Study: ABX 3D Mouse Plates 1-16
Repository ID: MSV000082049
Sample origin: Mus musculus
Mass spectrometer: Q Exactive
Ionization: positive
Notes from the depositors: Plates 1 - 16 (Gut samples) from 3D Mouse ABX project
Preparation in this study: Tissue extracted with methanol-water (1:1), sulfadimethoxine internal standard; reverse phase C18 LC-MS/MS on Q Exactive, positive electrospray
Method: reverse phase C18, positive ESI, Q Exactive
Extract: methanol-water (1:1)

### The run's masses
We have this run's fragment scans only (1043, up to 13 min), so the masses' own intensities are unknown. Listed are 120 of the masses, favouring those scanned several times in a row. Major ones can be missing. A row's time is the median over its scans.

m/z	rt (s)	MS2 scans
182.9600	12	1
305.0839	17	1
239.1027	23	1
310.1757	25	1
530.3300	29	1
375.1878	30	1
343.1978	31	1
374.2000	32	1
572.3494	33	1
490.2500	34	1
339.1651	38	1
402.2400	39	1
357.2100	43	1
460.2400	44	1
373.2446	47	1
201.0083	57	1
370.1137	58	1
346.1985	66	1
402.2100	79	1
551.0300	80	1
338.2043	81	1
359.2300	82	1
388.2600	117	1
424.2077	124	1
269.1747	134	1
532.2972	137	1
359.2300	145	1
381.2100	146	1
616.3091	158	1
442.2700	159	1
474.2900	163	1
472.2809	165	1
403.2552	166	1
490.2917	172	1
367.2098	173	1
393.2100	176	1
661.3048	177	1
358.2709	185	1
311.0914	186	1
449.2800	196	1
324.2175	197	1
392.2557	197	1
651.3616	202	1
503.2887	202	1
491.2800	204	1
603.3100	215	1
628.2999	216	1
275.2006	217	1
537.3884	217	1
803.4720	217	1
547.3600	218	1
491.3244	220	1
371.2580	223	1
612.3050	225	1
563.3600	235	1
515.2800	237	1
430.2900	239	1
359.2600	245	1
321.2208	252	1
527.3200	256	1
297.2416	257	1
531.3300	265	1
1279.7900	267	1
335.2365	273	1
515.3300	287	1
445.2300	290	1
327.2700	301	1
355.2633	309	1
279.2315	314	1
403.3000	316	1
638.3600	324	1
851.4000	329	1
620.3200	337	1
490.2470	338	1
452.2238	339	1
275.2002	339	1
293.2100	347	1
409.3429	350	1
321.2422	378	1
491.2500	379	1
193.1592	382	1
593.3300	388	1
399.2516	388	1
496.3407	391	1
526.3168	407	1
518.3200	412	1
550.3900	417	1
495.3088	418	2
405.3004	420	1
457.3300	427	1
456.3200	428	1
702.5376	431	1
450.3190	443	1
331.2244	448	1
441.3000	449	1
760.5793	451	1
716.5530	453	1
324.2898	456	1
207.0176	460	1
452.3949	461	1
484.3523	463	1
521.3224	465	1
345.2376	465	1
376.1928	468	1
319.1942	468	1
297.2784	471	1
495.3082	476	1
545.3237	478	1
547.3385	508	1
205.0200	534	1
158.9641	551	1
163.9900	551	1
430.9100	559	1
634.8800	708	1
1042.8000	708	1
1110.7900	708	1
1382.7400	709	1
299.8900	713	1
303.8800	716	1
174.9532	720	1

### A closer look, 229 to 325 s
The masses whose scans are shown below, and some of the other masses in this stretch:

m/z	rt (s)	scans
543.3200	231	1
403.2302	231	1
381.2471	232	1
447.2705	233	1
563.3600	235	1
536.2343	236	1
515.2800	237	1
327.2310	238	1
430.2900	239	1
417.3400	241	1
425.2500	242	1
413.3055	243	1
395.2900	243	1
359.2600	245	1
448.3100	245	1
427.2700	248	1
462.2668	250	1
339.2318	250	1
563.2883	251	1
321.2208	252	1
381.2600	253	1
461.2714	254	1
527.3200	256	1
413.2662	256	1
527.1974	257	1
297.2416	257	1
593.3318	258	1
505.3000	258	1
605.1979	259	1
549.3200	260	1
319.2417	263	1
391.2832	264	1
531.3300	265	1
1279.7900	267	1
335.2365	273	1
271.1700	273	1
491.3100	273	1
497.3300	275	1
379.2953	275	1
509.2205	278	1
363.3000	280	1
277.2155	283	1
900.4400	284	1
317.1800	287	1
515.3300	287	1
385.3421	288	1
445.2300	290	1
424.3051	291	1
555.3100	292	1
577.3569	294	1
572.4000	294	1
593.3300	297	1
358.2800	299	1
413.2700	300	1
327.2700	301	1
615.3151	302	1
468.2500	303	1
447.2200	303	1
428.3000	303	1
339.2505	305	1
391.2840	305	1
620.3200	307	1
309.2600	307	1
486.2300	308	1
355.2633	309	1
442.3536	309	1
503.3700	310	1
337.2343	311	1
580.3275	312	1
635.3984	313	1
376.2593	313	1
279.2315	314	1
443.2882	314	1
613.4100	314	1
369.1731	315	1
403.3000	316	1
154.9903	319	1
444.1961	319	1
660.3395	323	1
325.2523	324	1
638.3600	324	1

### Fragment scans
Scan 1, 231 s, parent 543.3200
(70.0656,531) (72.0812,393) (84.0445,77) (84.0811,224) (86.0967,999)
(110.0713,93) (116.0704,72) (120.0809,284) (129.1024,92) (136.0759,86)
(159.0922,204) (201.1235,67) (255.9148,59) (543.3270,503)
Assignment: Formula candidates: C27H48N2O7P+ 0.57. Top candidate: [M+H]+ of C27H47N2O7P. If C27H48N2O7P+: peaks explained: 201.1235 C9H17N2O3+, 159.0922 C10H11N2+, 136.0759 C8H10NO+, 129.1024 C6H13N2O+, 120.0809 C8H10N+, 116.0704 C5H10NO2+, 86.0967 C5H12N+, 84.0811 C5H10N+, 84.0445 C4H6NO+, 72.0812 C4H10N+, 70.0656 C4H8N+.

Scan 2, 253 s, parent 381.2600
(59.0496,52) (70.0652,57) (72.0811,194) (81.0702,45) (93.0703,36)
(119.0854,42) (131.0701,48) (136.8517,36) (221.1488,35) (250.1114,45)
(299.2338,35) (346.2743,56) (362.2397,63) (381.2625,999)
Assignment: By mass alone: 119.0854 C9H11+, 93.0703 C7H9+, 81.0702 C6H9+, 72.0811 C4H10N+, 70.0652 C4H8N+, 59.0496 C3H7O+. Possible markers: 70.0652 (proline immonium).

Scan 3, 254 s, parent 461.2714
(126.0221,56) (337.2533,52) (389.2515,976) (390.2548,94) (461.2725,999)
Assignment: Likely formula C21H42O9 ([M+Na]+, ion C21H42NaO9+). This scan alone may not settle the call.
Chance of each structure for C21H42O9 [M+Na]+: CCCCCCOCCOCCOCCOCCOCCOCCOCCC(=O)O, p=31%; CC(O)COC(C)COC(C)COC(C)COC(C)COC(C)COCCC(=O)O, p=14%; none of these, p=55%
Annotated peaks: 389.2515: C18H38NaO7+ (C3H4O2 lost); 461.2725: C21H42NaO9+ (precursor)

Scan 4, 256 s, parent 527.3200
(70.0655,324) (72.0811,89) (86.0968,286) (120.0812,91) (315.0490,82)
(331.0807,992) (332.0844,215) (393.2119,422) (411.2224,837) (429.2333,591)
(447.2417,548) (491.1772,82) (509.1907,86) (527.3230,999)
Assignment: By mass alone: 120.0812 C8H10N+, 86.0968 C5H12N+, 72.0811 C4H10N+, 70.0655 C4H8N+. Possible markers: 86.0968 (leucine or isoleucine immonium), 70.0655 (proline immonium).

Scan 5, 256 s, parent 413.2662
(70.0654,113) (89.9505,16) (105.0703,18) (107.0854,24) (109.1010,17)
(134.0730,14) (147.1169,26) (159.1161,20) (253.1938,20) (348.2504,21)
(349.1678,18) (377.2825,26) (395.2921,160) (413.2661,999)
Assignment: By mass alone: 147.1169 C11H15+, 109.1010 C8H13+, 107.0854 C8H11+, 105.0703 C8H9+, 70.0654 C4H8N+. Possible markers: 70.0654 (proline immonium).

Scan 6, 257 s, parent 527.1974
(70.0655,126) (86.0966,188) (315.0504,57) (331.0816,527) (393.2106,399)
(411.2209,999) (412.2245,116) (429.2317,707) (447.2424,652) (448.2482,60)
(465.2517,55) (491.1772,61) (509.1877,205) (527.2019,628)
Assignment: Neutral losses: H2O to 509.1877, SO3 to 447.2424. By mass alone: 86.0966 C5H12N+, 70.0655 C4H8N+. Possible markers: 86.0966 (leucine or isoleucine immonium). Formula candidates: C25H36ClN2O6S+ 0.12.

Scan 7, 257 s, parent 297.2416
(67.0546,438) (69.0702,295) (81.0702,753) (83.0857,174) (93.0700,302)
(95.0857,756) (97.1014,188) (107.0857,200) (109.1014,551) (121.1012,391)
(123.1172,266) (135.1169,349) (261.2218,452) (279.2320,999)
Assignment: Tentatively the lipid FA 18:1;O2 (C18H34O4, [M+H-H2O]+).
Annotated peaks: 67.0546: C5H7+; 69.0702: C5H9+; 81.0702: C6H9+; 83.0857: C6H11+; 93.0700: C7H9+; 95.0857: C7H11+; 97.1014: C7H13+; 107.0857: C8H11+; 109.1014: C8H13+; 121.1012: C9H13+; 123.1172: C9H15+; 135.1169: C10H15+; 261.2218: C18H29O+ (2 H2O lost); 279.2320: C18H31O2+ (H2O lost)

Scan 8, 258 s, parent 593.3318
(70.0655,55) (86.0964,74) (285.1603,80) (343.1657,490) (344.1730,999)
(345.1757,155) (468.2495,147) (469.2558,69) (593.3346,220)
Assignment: Likely formula C33H44N4O6 ([M+H]+, ion C33H45N4O6+).
Chance of each structure for C33H44N4O6 [M+H]+: CCC1=C(C)C(Cc2[nH]c(C=C3N=C(CC4NC(=O)C(C)C4CC)C(C)=C3CCC(=O)O)c(CCC(=O)O)c2C)NC1=O (in silico), p=16%; none of these, p=84%
Annotated peaks: 70.0655: C4H8N+; 86.0964: C5H12N+; 285.1603: C17H21N2O2+; 343.1657: C19H23N2O4+; 344.1730: C19H24N2O4+•; 468.2495: C26H34N3O5+; 593.3346: C33H45N4O6+ (precursor)

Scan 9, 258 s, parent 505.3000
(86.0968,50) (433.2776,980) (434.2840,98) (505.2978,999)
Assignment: Ion formula probably C23H46NaO10+. This ion alone may not settle the call.
Annotated peaks: 433.2776: C20H42NaO8+ (C3H4O2 lost); 505.2978: C23H46NaO10+ (precursor)

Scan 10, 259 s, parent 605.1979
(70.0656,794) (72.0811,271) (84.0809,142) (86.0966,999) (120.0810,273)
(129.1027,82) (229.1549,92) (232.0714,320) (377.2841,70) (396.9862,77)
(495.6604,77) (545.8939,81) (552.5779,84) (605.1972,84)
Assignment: By mass alone: 129.1027 C6H13N2O+, 120.0810 C8H10N+, 86.0966 C5H12N+, 84.0809 C5H10N+, 72.0811 C4H10N+, 70.0656 C4H8N+. Possible markers: 120.0810 (phenylalanine immonium), 86.0966 (leucine or isoleucine immonium), 70.0656 (proline immonium).

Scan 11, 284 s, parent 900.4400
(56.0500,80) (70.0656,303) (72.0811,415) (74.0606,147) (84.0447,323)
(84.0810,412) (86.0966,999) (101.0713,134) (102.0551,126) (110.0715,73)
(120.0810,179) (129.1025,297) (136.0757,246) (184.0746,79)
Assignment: Ion formula probably C49H58N9O8+.
Annotated peaks: 56.0500: C3H6N+; 70.0656: C4H8N+; 72.0811: C4H10N+; 74.0606: C3H8NO+; 84.0447: C4H6NO+; 84.0810: C5H10N+; 86.0966: C5H12N+; 101.0713: C4H9N2O+; 102.0551: C4H8NO2+; 110.0715: C5H8N3+; 120.0810: C8H10N+; 129.1025: C6H13N2O+; 136.0757: C8H10NO+

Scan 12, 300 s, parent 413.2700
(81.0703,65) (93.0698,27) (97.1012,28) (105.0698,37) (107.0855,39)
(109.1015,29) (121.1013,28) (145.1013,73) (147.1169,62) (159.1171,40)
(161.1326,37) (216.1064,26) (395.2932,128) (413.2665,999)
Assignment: By mass alone: 161.1326 C12H17+, 159.1171 C12H15+, 147.1169 C11H15+, 145.1013 C11H13+, 121.1013 C9H13+, 109.1015 C8H13+, 107.0855 C8H11+, 105.0698 C8H9+, 97.1012 C7H13+, 93.0698 C7H9+, 81.0703 C6H9+.

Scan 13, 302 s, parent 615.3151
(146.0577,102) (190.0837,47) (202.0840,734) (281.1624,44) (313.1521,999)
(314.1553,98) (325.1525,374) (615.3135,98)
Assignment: Likely Urobilinogen, CCC1=C(C)C(Cc2[nH]c(Cc3[nH]c(CC4NC(=O)C(C)=C4CC)c(C)c3CCC(=O)O)c(CCC(=O)O)c2C)NC1=O (C33H44N4O6, [M+Na]+).
Chance of each structure for C33H44N4O6 [M+Na]+: Urobilinogen, CCC1=C(C)C(Cc2[nH]c(Cc3[nH]c(CC4NC(=O)C(C)=C4CC)c(C)c3CCC(=O)O)c(CCC(=O)O)c2C)NC1=O, p=74%; CCC1=C(C)C(Cc2[nH]c(Cc3[nH]c(CC4NC(=O)C(CC)=C4C)c(C)c3CCC(=O)O)c(CCC(=O)O)c2C)NC1=O, p=8%; none of these, p=18%
Annotated peaks: 146.0577: C7H9NNaO+; 190.0837: C9H13NNaO2+; 202.0840: C10H13NNaO2+; 615.3135: C33H44N4NaO6+ (precursor)

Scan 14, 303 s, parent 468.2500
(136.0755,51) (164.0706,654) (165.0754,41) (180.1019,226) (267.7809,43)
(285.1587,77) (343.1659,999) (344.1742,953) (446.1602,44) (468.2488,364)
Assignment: Formula candidates: C26H34N3O5+ 0.43.

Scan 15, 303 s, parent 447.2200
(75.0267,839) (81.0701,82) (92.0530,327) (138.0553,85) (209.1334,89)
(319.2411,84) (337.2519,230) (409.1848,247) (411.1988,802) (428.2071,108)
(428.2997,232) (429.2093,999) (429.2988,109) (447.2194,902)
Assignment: Neutral losses: H2O to 429.2093, 2 H2O to 411.1988. By mass alone: 138.0553 C7H8NO2+, 81.0701 C6H9+.

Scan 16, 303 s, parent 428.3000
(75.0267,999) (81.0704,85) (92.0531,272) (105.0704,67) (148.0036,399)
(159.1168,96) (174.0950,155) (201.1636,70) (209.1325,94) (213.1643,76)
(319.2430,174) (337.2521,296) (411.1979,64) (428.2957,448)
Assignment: Ion formula probably C27H42NOS+.
Chance of each structure for C27H45NO3S [M+H-2H2O]+: CSCCNC(=O)CCC(C)C1CCC2C3C=CC4CC(O)CCC4(C)C3CC(O)C12C (in silico), p=19%; none of these, p=81%
Annotated peaks: 75.0267: C3H7S+; 81.0704: C6H9+; 92.0531: C3H10NS+; 105.0704: C8H9+; 159.1168: C12H15+; 174.0950: C8H16NOS+; 201.1636: C15H21+; 209.1325: C16H17+; 213.1643: C16H21+; 319.2430: C24H31+; 337.2521: C24H33O+ (C3H9NS lost); 428.2957: C27H42NOS+ (precursor)

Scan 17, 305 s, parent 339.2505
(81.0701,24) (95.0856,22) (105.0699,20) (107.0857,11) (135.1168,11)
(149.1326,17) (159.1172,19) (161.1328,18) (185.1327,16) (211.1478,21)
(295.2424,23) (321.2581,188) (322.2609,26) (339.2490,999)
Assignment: By mass alone: 135.1168 C10H15+, 107.0857 C8H11+, 105.0699 C8H9+, 95.0856 C7H11+, 81.0701 C6H9+.

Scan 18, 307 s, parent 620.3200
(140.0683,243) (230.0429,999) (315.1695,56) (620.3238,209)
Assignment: Formula candidates: C34H47NNaO8+ 0.27.

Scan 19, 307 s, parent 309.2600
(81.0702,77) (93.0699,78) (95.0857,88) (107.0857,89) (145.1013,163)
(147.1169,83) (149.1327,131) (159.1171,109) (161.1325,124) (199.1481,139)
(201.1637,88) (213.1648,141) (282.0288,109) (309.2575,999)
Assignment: Ion formula probably C23H33+.
Annotated peaks: 81.0702: C6H9+; 93.0699: C7H9+; 95.0857: C7H11+; 107.0857: C8H11+; 145.1013: C11H13+; 147.1169: C11H15+; 149.1327: C11H17+; 159.1171: C12H15+; 161.1325: C12H17+; 199.1481: C15H19+; 201.1637: C15H21+; 213.1648: C16H21+ (C7H12 lost); 309.2575: C23H33+ (precursor)

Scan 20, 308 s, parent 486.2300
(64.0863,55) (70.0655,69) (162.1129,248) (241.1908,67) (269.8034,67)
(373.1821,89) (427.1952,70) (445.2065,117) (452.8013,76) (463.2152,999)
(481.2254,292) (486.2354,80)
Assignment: By mass alone: 162.1129 C7H16NO3+, 70.0655 C4H8N+.

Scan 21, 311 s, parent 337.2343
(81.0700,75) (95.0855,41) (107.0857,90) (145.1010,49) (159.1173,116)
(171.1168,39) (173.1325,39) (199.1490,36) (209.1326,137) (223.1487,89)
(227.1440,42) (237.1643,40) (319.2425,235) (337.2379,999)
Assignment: By mass alone: 107.0857 C8H11+, 95.0855 C7H11+, 81.0700 C6H9+.

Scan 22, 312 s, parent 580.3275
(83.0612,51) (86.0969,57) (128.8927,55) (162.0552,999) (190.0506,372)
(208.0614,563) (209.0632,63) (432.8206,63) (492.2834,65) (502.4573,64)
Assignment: By mass alone: 86.0969 C5H12N+, 83.0612 C4H7N2+.

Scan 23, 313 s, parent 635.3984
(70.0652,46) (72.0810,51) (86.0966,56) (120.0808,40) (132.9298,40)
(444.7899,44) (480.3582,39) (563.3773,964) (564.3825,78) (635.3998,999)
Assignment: Likely formula C30H60O12 ([M+Na]+, ion C30H60NaO12+). This ion alone may not settle the call.

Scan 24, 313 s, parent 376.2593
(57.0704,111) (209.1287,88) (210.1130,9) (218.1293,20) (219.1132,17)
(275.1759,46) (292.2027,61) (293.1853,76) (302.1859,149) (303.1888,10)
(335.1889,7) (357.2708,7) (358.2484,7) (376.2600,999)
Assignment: Likely CC(C)(C)C(=O)Nc1cc(NC(=O)C(C)(C)C)cc(NC(=O)C(C)(C)C)c1 (C21H33N3O3, [M+H]+).
Chance of each structure for C21H33N3O3 [M+H]+: CC(C)(C)C(=O)Nc1cc(NC(=O)C(C)(C)C)cc(NC(=O)C(C)(C)C)c1, p=76%; none of these, p=24%
Annotated peaks: 57.0704: C4H9+ (*C(C)(C)C); 209.1287: C11H17N2O2+; 210.1130: C11H16NO3+; 218.1293: C12H16N3O+; 219.1132: C12H15N2O2+; 275.1759: C16H23N2O2+ (*c1cc(NC(=O)C(C)(C)C)cc(NC(=O)C(C)(C)C)c1); 292.2027: C16H26N3O2+ (*Nc1cc(NC(=O)C(C)(C)C)cc(NC(=O)C(C)(C)C)c1); 293.1853: C16H25N2O3+ (C5H9N lost); 302.1859: C17H24N3O2+ (C4H10O lost); 358.2484: C21H32N3O2+ (H2O lost); 376.2600: C21H34N3O3+ (precursor)

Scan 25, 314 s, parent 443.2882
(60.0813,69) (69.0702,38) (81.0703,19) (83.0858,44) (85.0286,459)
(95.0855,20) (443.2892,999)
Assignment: Ion formula probably C26H39N2O4+. This scan alone may not settle the call.
Annotated peaks: 60.0813: C3H10N+; 69.0702: C5H9+; 81.0703: C6H9+; 83.0858: C6H11+; 85.0286: C4H5O2+; 95.0855: C7H11+; 443.2892: C26H39N2O4+ (precursor)

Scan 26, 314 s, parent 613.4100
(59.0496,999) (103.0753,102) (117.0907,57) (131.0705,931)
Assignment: By mass alone: 131.0705 C6H11O3+, 59.0496 C3H7O+.

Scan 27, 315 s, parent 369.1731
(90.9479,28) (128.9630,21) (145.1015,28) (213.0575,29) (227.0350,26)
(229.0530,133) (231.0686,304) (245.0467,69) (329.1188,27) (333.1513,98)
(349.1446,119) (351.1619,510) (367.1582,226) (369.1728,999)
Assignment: Reads as iron adduct ion (FeC18H33O4+).

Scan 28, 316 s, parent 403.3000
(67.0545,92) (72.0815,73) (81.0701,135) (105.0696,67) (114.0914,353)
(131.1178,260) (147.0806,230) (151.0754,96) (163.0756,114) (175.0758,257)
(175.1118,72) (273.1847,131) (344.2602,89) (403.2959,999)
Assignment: By mass alone: 114.0914 C6H12NO+, 105.0696 C8H9+, 81.0701 C6H9+, 72.0815 C4H10N+, 67.0545 C5H7+.

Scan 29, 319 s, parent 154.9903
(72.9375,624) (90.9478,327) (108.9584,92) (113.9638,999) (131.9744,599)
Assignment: Likely inorganic or metal-containing ion.

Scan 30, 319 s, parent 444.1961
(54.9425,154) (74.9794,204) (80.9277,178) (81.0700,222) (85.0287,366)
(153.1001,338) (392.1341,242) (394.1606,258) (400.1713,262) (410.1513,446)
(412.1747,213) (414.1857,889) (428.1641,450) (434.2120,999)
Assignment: Neutral losses: CH2O to 414.1857. By mass alone: 85.0287 C4H5O2+, 81.0700 C6H9+.

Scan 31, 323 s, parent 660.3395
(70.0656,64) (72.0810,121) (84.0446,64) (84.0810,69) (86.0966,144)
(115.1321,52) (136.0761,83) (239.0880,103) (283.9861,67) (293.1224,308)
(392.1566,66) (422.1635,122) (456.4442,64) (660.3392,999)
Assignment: By mass alone: 136.0761 C8H10NO+, 86.0966 C5H12N+, 84.0810 C5H10N+, 84.0446 C4H6NO+, 72.0810 C4H10N+, 70.0656 C4H8N+. Possible markers: 136.0761 (tyrosine immonium), 86.0966 (leucine or isoleucine immonium), 84.0810 (lysine or pipecolate immonium).

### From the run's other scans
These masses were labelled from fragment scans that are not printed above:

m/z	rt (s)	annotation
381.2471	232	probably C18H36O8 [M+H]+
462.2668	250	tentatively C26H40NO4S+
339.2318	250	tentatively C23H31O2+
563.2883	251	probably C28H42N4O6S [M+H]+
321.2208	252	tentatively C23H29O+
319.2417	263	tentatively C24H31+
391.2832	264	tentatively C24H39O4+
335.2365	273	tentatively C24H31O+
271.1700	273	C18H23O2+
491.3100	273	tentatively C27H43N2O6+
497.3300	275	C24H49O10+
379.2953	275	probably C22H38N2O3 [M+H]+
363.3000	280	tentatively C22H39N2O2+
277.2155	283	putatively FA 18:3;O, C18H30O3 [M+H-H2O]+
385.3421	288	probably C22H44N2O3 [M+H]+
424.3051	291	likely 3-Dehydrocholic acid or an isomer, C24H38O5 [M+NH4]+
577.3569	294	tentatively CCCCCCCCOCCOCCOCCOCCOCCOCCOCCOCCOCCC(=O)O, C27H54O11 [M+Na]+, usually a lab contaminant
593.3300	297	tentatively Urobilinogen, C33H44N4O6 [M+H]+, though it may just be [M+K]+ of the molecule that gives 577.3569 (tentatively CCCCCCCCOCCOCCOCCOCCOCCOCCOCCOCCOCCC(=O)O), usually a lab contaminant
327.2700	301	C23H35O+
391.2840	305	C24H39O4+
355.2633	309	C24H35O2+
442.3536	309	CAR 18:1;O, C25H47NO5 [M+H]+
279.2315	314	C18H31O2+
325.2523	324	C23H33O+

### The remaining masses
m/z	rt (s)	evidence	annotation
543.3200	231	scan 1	unknown
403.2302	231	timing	probably [M+Na]+ of the molecule that gives 381.2471 (C18H36O8)
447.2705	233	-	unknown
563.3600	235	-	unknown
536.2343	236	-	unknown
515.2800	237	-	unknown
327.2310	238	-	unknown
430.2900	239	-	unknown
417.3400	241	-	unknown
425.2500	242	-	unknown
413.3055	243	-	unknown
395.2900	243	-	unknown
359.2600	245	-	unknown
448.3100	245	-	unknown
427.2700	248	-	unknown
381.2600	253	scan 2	unknown
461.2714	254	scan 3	probably C21H42O9 [M+Na]+
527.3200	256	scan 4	unknown
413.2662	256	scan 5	unknown
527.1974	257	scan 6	unknown
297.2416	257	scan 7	tentatively FA 18:1;O2, C18H34O4 [M+H-H2O]+
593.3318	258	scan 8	probably C33H44N4O6 [M+H]+
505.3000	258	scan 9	tentatively C23H46NaO10+
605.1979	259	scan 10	unknown
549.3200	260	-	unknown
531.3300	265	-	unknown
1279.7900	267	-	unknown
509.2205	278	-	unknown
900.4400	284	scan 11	tentatively C49H58N9O8+
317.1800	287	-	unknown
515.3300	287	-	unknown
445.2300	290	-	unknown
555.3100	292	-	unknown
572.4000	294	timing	probably [M+NH4]+ of the molecule that gives 577.3569 (tentatively CCCCCCCCOCCOCCOCCOCCOCCOCCOCCOCCOCCC(=O)O), usually a lab contaminant
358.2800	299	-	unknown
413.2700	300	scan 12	unknown
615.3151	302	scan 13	likely Urobilinogen, C33H44N4O6 [M+Na]+
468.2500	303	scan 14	unknown
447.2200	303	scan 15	unknown
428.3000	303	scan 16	tentatively C27H42NOS+
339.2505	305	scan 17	unknown
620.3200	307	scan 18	unknown
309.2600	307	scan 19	tentatively C23H33+
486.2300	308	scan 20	unknown
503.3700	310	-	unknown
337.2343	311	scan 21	unknown
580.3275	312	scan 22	unknown
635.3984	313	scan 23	probably C30H60O12 [M+Na]+
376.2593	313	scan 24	likely CC(C)(C)C(=O)Nc1cc(NC(=O)C(C)(C)C)cc(NC(=O)C(C)(C)C)c1, C21H33N3O3 [M+H]+, usually a lab contaminant
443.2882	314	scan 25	tentatively C26H39N2O4+
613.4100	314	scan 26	unknown
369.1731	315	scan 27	probably an iron adduct ion
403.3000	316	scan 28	unknown
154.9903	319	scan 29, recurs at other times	probably an inorganic or metal-containing ion (perhaps background, or a peak's tail)
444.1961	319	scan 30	unknown
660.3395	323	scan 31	unknown
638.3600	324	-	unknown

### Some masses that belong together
- At 232 s, 2 masses probably come from one molecule, C18H36O8: 381.2471 [M+H]+ and 403.2302 [M+Na]+.
- At 294 s, 2 masses probably come from one molecule, tentatively CCCCCCCCOCCOCCOCCOCCOCCOCCOCCOCCOCCC(=O)O (C27H54O11), usually a lab contaminant: 577.3569 [M+Na]+ and 572.4000 [M+NH4]+.